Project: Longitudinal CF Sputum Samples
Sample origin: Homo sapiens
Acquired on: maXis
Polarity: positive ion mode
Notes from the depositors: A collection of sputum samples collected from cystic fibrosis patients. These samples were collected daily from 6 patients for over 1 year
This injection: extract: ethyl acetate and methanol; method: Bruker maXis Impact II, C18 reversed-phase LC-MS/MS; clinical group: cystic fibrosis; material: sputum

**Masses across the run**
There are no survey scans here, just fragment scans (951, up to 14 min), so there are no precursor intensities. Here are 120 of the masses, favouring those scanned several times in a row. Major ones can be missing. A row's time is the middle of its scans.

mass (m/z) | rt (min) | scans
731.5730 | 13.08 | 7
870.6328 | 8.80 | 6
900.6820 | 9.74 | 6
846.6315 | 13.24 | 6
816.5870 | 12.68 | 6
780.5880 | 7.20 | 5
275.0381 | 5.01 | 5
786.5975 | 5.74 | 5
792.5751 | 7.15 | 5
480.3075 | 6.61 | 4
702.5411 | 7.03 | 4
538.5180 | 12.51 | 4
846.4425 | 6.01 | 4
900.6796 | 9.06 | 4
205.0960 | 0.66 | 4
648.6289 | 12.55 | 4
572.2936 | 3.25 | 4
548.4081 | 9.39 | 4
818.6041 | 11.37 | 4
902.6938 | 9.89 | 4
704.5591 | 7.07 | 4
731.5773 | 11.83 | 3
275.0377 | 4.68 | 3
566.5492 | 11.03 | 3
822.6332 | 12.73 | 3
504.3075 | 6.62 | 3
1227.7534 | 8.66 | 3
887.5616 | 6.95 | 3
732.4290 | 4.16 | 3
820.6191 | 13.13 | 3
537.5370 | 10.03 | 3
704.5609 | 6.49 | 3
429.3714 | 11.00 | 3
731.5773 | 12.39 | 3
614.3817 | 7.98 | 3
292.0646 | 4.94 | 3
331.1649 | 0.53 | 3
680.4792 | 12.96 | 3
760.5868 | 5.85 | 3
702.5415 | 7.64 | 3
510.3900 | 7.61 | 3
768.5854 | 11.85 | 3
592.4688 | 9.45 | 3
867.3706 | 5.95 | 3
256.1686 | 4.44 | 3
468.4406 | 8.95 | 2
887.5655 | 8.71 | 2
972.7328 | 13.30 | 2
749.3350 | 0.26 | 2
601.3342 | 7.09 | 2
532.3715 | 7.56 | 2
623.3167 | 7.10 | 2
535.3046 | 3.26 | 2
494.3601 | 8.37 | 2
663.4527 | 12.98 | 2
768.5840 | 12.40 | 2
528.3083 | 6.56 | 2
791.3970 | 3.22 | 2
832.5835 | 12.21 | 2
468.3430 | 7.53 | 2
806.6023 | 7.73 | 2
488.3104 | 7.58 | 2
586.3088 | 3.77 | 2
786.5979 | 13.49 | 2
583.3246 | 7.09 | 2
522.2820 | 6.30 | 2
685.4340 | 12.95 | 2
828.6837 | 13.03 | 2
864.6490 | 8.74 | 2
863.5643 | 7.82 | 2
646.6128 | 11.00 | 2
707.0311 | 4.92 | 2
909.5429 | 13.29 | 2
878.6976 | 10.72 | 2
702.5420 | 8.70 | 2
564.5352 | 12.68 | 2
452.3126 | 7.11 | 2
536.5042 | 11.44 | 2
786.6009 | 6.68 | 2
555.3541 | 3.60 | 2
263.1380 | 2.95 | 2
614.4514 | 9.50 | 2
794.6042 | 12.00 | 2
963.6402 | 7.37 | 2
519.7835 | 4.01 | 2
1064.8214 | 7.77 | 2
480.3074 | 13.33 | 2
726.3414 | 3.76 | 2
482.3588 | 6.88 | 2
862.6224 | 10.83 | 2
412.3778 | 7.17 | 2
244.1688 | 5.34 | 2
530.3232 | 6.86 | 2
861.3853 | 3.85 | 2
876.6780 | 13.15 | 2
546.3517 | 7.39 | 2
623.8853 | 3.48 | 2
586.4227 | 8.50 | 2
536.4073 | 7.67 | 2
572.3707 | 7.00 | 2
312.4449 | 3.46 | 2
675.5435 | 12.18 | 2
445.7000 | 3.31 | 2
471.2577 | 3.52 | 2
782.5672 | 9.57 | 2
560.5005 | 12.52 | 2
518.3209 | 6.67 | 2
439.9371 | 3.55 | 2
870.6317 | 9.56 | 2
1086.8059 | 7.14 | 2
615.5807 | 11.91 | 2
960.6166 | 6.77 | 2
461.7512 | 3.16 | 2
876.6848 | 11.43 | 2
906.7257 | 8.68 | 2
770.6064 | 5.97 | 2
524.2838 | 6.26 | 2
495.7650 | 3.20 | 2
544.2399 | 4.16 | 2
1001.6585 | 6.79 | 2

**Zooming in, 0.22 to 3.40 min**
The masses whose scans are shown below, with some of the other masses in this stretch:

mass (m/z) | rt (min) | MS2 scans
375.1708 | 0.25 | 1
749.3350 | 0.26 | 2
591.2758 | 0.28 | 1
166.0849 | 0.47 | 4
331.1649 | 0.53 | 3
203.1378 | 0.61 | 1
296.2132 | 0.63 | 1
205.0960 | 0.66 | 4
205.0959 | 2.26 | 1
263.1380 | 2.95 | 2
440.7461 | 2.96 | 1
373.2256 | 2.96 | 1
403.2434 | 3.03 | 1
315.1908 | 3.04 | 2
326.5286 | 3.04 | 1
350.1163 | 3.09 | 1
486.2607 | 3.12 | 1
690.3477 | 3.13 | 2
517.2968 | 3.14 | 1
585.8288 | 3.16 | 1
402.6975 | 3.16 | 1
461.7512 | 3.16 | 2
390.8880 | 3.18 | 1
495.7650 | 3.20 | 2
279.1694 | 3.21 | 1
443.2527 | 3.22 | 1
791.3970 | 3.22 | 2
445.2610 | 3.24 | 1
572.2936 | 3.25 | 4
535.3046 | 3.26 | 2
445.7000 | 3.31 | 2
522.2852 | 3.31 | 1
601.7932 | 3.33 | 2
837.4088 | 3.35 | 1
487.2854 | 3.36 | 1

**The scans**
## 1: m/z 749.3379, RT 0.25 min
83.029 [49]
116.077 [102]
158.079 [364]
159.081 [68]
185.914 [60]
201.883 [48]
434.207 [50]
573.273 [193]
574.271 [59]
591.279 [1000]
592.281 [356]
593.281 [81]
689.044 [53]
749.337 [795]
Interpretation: Tentative formulas, best first: C40H53N4O6S2+ 0.22.

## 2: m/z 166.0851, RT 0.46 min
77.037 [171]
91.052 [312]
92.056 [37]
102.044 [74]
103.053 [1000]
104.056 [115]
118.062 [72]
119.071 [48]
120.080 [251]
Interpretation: C9H12NO2+; most likely C9H11NO2 as [M+H]+. No structure assigned. A better scan would help confirm this. Confidence 0.80.
Chance of each structure for C9H11NO2 [M+H]+: Phenylalanine, NC(Cc1ccccc1)C(=O)O 0.26 | other 0.74
Assigned peaks: 77.037 C6H5+ | 103.053 C8H7+ | 120.080 C8H10N+

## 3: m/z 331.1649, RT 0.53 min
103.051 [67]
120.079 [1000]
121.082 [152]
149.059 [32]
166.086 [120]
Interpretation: Composition C18H23N2O4+; not identified further. Confidence 0.96. Likely class: Carboxylic acids and derivatives.
Assigned peaks: 120.079 C8H10N+ | 166.086 C9H12NO2+

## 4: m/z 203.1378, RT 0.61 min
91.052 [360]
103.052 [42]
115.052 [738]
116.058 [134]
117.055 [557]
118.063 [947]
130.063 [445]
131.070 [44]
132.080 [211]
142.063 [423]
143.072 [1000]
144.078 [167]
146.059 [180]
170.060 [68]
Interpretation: Best ion formula, uncertain: C9H19N2O3+.

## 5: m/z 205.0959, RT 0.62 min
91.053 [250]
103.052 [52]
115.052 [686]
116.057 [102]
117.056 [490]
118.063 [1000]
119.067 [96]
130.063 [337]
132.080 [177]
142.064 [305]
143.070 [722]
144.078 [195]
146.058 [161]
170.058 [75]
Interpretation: [M+H]+ of Tryptophan (C11H12N2O2); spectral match. NC(Cc1c[nH]c2ccccc12)C(=O)O A positional isomer or stereoisomer could give the same spectrum. Class: Organoheterocyclic compounds > Indoles and derivatives.
Assigned peaks: 91.053 C7H7+ | 115.052 C9H7+ | 117.056 C8H7N+• | 118.063 C8H8N+ | 130.063 C9H8N+ indolylmethyl (quinolinium) | 132.080 C9H10N+ | 142.064 C10H8N+ | 143.070 C10H9N+• | 146.058 C9H8NO+ | 170.058 C11H8NO+

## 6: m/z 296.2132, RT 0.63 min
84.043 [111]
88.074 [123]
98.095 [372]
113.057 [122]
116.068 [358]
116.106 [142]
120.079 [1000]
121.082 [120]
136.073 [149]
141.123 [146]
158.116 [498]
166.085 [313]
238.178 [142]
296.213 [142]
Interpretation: Low-mass fragments fit 98.095 C6H12N+, 88.074 C4H10NO+, 84.043 C4H6NO+.

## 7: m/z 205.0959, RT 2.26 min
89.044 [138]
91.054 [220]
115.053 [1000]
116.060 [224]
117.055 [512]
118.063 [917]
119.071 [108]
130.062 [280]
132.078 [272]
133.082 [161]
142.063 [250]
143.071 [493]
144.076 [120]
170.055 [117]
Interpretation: Formula C11H12N2O2, ion [M+H]+. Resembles Tryptophan (NC(Cc1c[nH]c2ccccc12)C(=O)O) but not peak for peak; possibly an isomer. Compound class: Indoles and derivatives.
Assigned peaks: 91.054 C7H7+ | 115.053 C9H7+ | 116.060 C9H8+• | 117.055 C8H7N+• | 118.063 C8H8N+ | 119.071 C8H9N+• | 142.063 C10H8N+ | 143.071 C10H9N+•

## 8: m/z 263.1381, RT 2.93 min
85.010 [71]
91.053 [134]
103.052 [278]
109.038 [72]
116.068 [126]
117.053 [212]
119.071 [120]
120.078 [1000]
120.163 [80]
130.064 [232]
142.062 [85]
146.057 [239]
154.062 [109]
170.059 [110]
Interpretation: C14H19N2O3+; most likely C14H18N2O3 as [M+H]+. No structure assigned. Confidence 0.80.
Assigned peaks: 91.053 C7H7+ | 103.052 C8H7+ | 109.038 C5H5N2O+ | 116.068 C5H10NO2+ | 117.053 C5H9O3+ | 119.071 C8H9N+• | 130.064 C9H8N+ | 154.062 C8H10O3+• | 170.059 C11H8NO+

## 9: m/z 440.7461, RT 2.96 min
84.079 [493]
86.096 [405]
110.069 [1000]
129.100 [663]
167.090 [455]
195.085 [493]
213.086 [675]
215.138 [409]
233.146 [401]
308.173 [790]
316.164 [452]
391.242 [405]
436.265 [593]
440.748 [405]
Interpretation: Low-mass fragments fit 86.096 C5H12N+, 84.079 C5H10N+. Often a marker: 86.096 (leucine or isoleucine immonium), 84.079 (lysine or pipecolate immonium); isomers are possible.

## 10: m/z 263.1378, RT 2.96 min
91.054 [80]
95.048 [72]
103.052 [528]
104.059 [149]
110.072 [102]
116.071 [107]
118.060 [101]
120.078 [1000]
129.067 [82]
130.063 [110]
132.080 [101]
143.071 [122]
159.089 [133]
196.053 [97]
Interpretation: C14H19N2O3+; most likely C14H18N2O3 as [M+H]+. No structure assigned. Confidence 0.89. Likely class: Carboxylic acids and derivatives.
Assigned peaks: 91.054 C7H7+ | 95.048 C6H7O+ | 103.052 C8H7+ | 130.063 C9H8N+ | 132.080 C9H10N+ | 143.071 C10H9N+• | 159.089 C10H11N2+

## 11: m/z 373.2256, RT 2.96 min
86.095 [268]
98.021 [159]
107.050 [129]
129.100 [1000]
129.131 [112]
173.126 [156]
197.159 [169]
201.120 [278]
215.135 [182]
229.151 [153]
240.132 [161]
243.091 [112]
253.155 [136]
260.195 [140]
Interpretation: Low-mass fragments fit 86.095 C5H12N+. Often a marker: 86.095 (leucine or isoleucine immonium); isomers are possible.

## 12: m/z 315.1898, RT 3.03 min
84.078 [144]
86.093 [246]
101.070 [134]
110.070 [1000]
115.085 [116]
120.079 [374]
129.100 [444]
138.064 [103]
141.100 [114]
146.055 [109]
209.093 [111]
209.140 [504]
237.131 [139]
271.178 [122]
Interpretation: Best ion formula, uncertain: C15H27N2O5+. A better scan would help confirm this.

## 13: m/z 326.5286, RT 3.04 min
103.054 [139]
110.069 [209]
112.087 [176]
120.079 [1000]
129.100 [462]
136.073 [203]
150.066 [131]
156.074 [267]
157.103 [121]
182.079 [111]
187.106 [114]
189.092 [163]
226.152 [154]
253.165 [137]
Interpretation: Low-mass fragments fit 103.054 C8H7+.

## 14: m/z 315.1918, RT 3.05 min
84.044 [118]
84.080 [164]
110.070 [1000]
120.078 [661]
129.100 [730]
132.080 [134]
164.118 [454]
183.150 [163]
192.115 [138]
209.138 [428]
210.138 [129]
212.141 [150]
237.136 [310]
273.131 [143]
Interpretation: Best ion formula, uncertain: C15H27N2O5+. A better scan would help confirm this. Confidence 0.64.
Assigned peaks: 84.044 C4H6NO+ | 84.080 C5H10N+ | 129.100 C6H13N2O+ | 132.080 C9H10N+ | 164.118 C11H16O+• | 209.138 C12H19NO2+•

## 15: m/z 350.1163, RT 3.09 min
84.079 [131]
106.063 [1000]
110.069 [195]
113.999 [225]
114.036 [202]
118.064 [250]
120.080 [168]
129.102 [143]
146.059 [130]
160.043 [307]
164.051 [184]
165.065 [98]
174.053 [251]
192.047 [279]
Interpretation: Ampicillin, CC1(C)SC2C(NC(=O)C(N)c3ccccc3)C(=O)N2C1C(=O)O or a close isomer (C16H19N3O4S, [M+H]+). Confidence 0.92. Likely class: Lactams.
Assigned peaks: 84.079 C5H10N+ | 106.063 C7H8N+ | 113.999 C4H4NOS+ | 114.036 C5H8NS+ | 118.064 C8H8N+ | 120.080 C8H10N+ | 129.102 C6H13N2O+ | 146.059 C9H8NO+ | 164.051 C9H10NS+ | 165.065 C8H9N2O2+ | 174.053 C10H8NO2+ | 192.047 C10H10NOS+

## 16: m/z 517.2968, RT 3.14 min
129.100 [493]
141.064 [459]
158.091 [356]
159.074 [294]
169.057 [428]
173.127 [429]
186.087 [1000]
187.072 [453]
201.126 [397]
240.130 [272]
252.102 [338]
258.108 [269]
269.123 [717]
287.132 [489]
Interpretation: C22H41N6O8+; most likely C22H40N6O8 as [M+H]+. No structure assigned. A better scan would help confirm this. Confidence 0.82.
Assigned peaks: 129.100 C6H13N2O+ | 141.064 C6H9N2O2+ | 158.091 C6H12N3O2+ | 173.127 C8H17N2O2+ | 201.126 C14H17O+ | 252.102 C16H14NO2+ | 269.123 C11H17N4O4+ | 287.132 C11H19N4O5+

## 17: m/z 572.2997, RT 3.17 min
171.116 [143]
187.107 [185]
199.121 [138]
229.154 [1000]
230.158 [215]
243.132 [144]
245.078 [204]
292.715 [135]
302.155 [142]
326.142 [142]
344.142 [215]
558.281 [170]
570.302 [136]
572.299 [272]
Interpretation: Low-mass fragments fit 171.116 C13H15+.

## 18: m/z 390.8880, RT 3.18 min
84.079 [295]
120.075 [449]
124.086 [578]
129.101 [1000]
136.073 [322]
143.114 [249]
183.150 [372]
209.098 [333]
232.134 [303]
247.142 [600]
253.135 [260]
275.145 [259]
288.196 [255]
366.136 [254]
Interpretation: Low-mass fragments fit 84.079 C5H10N+. Often a marker: 84.079 (lysine or pipecolate immonium); isomers are possible.

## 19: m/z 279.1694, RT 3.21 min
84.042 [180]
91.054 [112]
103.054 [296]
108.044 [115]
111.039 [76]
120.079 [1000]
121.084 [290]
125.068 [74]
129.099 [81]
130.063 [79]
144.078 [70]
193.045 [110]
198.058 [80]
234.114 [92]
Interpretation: C15H23N2O3+; most likely C15H22N2O3 as [M+H]+. No structure assigned. Confidence 0.89. Likely class: Carboxylic acids and derivatives.
Assigned peaks: 91.054 C7H7+ | 103.054 C8H7+ | 108.044 C6H6NO+ | 120.079 C8H10N+ | 130.063 C9H8N+

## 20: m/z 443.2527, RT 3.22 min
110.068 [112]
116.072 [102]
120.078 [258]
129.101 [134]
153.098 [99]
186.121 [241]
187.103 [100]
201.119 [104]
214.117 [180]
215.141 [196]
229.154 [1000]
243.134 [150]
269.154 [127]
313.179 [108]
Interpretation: No annotation.

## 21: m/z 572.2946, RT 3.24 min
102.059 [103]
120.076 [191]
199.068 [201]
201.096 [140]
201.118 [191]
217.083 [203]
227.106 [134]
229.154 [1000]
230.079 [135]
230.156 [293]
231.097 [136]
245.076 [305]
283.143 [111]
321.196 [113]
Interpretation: Best ion formula, uncertain: C25H42N5O10+. A better scan would help confirm this. Confidence 0.59.
Assigned peaks: 120.076 C3H10N3O2+ | 201.096 C7H13N4O3+ | 227.106 C15H15O2+ | 229.154 C11H21N2O3+ | 230.079 C13H12NO3+ | 231.097 C12H13N3O2+• | 283.143 C17H19N2O2+

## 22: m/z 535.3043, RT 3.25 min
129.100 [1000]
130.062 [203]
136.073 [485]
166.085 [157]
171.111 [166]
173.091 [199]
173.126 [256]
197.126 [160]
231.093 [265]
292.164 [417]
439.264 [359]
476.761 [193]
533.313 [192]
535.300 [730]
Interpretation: Not annotated.

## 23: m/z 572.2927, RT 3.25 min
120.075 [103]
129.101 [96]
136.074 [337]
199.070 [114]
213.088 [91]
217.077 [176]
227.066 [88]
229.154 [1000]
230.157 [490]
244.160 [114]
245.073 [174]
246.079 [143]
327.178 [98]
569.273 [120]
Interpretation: C25H42N5O10+; most likely C25H41N5O10 as [M+H]+. No structure assigned. A better scan would help confirm this. Confidence 0.88.
Assigned peaks: 120.075 C3H10N3O2+ | 129.101 C6H13N2O+ | 136.074 C8H10NO+ | 199.070 C8H11N2O4+ | 229.154 C11H21N2O3+ | 246.079 C6H16NO9+ | 327.178 C17H27O6+

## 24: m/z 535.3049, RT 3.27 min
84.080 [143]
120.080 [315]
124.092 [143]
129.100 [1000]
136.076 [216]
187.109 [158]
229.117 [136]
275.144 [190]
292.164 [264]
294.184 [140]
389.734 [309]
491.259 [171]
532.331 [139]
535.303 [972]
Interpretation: Low-mass fragments fit 120.080 C8H10N+, 84.080 C5H10N+. Often a marker: 120.080 (phenylalanine immonium); isomers are possible.

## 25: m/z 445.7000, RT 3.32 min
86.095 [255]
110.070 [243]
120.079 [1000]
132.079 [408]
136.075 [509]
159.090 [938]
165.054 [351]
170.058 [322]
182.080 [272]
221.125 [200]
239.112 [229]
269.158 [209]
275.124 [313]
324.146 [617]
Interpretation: Low-mass fragments fit 159.090 C10H11N2+, 120.079 C8H10N+, 86.095 C5H12N+. Often a marker: 159.090 (tryptophan immonium), 120.079 (phenylalanine immonium); isomers are possible.

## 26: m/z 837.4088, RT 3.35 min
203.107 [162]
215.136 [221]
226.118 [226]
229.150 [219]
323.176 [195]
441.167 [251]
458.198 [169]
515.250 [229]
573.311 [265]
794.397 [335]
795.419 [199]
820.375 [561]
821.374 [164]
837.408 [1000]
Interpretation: Precursor loses NH3 to 820.375, HNCO to 794.397.

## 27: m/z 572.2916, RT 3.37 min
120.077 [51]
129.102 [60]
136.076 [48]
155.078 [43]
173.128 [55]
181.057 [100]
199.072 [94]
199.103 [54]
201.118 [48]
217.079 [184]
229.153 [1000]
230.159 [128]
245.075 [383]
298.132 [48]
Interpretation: C25H42N5O10+; most likely C25H41N5O10 as [M+H]+. No structure assigned. Confidence 0.94.
Assigned peaks: 129.102 C6H13N2O+ | 199.103 C4H15N4O5+ | 229.153 C11H21N2O3+ | 245.075 C9H13N2O6+

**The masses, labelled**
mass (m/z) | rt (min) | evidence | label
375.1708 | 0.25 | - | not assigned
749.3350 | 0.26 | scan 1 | not assigned
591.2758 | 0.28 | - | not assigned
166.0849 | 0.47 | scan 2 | probably C9H11NO2 [M+H]+
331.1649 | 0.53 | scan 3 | C18H23N2O4+
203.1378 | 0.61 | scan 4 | tentatively C9H19N2O3+
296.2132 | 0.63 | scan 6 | not assigned
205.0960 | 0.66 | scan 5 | putatively Tryptophan, C11H12N2O2 [M+H]+
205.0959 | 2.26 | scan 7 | tentatively Tryptophan or an isomer, C11H12N2O2 [M+H]+
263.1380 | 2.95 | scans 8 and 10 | probably C14H18N2O3 [M+H]+
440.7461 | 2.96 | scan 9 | not assigned
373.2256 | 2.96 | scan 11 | not assigned
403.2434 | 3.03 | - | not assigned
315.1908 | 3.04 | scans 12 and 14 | tentatively C15H27N2O5+
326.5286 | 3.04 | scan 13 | not assigned
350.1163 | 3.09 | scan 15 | Ampicillin or an isomer, C16H19N3O4S [M+H]+
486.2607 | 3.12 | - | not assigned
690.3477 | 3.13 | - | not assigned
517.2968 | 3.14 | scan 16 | probably C22H40N6O8 [M+H]+
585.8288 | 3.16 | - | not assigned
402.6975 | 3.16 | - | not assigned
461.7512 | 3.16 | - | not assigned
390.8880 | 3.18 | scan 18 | not assigned
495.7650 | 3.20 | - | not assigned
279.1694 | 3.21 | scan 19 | probably C15H22N2O3 [M+H]+
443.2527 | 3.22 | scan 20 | not assigned
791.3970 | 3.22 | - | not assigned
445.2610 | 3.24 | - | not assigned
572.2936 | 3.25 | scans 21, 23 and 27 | probably C25H41N5O10 [M+H]+
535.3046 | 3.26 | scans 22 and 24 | not assigned
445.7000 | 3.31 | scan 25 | not assigned
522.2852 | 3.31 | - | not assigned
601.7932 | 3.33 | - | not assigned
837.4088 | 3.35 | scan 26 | not assigned
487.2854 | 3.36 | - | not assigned